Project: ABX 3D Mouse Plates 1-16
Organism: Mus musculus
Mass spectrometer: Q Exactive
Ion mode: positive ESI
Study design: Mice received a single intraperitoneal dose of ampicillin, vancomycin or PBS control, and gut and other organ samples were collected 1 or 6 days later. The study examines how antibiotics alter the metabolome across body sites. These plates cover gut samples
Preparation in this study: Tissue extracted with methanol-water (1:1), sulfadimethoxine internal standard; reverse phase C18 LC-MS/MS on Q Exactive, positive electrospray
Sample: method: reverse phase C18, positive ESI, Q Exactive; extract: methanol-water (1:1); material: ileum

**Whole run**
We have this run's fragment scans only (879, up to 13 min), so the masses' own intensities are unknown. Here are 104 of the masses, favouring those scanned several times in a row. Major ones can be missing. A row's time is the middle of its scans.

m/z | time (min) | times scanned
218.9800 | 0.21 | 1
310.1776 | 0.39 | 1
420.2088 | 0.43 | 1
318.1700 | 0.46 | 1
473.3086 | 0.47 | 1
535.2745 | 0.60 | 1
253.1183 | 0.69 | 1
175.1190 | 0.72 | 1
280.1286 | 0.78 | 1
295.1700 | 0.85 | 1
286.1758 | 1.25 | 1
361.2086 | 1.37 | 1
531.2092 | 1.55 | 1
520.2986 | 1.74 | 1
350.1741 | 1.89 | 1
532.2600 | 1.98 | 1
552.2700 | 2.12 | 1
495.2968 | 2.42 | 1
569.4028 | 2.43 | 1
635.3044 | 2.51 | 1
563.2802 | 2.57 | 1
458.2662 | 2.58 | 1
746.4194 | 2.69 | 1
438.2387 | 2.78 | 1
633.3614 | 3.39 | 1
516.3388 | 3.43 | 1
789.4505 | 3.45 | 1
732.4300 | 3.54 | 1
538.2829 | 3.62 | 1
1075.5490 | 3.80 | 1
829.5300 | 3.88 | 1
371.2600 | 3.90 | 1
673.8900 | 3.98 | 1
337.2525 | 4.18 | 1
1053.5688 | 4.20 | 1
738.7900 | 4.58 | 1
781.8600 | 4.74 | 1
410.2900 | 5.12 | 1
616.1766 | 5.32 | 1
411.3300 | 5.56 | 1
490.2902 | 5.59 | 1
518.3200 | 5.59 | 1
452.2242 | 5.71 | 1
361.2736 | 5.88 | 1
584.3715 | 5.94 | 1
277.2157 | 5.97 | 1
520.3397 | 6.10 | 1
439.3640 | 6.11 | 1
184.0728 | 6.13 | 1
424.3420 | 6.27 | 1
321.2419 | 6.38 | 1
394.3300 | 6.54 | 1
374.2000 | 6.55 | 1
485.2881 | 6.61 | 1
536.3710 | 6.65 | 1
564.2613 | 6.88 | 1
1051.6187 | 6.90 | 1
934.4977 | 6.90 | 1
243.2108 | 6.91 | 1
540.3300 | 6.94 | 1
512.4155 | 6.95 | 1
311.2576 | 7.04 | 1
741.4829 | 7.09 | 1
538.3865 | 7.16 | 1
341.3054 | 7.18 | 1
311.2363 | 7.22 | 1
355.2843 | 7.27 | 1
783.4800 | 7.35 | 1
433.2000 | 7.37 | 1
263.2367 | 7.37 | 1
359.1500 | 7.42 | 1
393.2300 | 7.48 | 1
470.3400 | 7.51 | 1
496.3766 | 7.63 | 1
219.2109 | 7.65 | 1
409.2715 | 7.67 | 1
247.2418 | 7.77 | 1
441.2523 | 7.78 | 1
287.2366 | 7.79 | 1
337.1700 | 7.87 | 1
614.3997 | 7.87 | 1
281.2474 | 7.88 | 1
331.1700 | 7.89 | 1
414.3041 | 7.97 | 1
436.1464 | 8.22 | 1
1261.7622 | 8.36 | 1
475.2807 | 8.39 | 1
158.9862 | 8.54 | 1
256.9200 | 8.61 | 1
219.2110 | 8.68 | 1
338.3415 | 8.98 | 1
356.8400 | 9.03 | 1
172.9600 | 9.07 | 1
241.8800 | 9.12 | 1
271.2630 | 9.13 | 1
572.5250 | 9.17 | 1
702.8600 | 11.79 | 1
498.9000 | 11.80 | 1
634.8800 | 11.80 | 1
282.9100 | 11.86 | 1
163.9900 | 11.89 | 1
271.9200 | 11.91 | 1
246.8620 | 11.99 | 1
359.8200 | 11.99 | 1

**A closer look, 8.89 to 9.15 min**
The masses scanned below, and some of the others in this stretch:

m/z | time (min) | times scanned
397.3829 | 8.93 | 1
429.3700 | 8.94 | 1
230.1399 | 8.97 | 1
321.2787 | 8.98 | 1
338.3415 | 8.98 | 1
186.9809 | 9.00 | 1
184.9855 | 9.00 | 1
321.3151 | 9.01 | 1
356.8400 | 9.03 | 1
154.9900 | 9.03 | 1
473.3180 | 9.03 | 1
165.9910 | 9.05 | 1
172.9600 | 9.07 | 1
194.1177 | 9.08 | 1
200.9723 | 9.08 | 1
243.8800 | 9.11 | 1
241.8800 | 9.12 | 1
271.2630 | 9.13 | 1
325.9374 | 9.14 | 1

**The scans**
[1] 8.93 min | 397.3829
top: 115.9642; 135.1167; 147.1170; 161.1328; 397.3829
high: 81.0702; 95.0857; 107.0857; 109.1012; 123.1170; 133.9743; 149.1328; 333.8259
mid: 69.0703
Fragment formulas: 161.1328 C12H17+, 147.1170 C11H15+, 135.1167 C10H15+, 95.0857 C7H11+. Ion formula probably C29H49+.

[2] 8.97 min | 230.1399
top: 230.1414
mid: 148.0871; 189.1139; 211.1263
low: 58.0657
Likely formula C12H15N5 ([M+H]+, ion C12H16N5+).

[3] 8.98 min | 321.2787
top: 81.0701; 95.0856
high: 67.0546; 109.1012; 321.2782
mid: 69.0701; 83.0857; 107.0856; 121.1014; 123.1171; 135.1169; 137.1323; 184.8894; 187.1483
A weak lead: FA 20:2;O methyl ester, C21H38O3, [M+H-H2O]+.

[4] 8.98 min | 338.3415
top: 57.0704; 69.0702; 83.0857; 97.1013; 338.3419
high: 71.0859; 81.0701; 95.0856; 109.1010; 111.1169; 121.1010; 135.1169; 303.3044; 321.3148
Likely formula C22H43NO ([M+H]+, ion C22H44NO+). Class: Fatty Acyls.

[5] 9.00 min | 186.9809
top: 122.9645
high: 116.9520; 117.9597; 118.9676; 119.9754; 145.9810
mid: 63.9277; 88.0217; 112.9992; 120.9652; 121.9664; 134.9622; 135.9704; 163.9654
Likely inorganic or metal-containing ion.

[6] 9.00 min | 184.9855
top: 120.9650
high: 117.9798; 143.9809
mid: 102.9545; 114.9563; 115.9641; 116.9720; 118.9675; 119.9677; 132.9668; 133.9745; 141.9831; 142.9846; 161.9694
Likely inorganic or metal-containing ion. A better scan would help confirm this.

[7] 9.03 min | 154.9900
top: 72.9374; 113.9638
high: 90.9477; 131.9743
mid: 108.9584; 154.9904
Likely inorganic or metal-containing ion.

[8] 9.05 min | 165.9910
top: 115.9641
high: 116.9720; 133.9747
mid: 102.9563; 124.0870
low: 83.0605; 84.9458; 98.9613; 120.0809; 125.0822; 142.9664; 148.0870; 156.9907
Likely inorganic or metal-containing ion.

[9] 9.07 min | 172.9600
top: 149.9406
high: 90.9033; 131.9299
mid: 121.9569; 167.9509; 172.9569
Likely inorganic or metal-containing ion.

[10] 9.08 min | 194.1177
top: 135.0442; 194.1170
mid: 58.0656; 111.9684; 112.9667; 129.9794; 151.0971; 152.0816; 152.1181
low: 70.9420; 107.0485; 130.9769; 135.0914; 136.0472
The ion is C11H16NO2+. A better scan would help confirm this.
Chance of each structure for C11H16NO2 [M]+:
  (4-carboxyphenyl)methyl-trimethylazanium, C[N+](C)(C)Cc1ccc(C(=O)O)cc1: 0.47
  not listed: 0.53

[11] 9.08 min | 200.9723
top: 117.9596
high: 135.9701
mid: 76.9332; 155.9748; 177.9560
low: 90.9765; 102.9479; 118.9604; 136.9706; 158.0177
Likely inorganic or metal-containing ion.

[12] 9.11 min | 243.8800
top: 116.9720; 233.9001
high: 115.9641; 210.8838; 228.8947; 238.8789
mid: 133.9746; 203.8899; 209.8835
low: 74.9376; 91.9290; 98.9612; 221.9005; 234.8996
Likely inorganic or metal-containing ion.

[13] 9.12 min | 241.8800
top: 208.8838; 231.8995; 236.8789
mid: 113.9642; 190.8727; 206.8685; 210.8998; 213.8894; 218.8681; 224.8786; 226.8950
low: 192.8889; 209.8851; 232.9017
Likely inorganic or metal-containing ion.

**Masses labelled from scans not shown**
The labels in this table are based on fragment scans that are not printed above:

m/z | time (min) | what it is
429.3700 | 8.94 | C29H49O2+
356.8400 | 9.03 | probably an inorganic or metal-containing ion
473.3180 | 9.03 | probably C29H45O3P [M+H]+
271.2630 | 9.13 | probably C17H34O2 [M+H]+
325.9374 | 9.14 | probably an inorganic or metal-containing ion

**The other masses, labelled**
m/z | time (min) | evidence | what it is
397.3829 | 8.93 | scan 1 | tentatively C29H49+
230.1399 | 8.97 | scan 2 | probably C12H15N5 [M+H]+
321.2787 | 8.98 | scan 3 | tentatively FA 20:2;O methyl ester, C21H38O3 [M+H-H2O]+
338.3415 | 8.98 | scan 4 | probably C22H43NO [M+H]+
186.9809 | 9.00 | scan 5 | probably an inorganic or metal-containing ion
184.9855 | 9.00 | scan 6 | probably an inorganic or metal-containing ion
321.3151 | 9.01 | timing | probably [M+H-NH3]+ of the molecule that gives 338.3415 (C22H43NO)
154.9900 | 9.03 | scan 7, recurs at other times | probably an inorganic or metal-containing ion (perhaps background, or a peak's tail)
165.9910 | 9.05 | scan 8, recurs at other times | probably an inorganic or metal-containing ion (perhaps background, or a peak's tail)
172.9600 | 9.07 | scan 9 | probably an inorganic or metal-containing ion
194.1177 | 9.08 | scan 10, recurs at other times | probably C11H16NO2+ (perhaps background, or a peak's tail)
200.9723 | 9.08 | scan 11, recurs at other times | probably an inorganic or metal-containing ion (perhaps background, or a peak's tail)
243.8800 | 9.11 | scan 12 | probably an inorganic or metal-containing ion
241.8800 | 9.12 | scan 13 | probably an inorganic or metal-containing ion

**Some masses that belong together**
- At 8.98 min, 2 masses probably come from one molecule, C22H43NO: 338.3415 [M+H]+ and 321.3151 [M+H-NH3]+.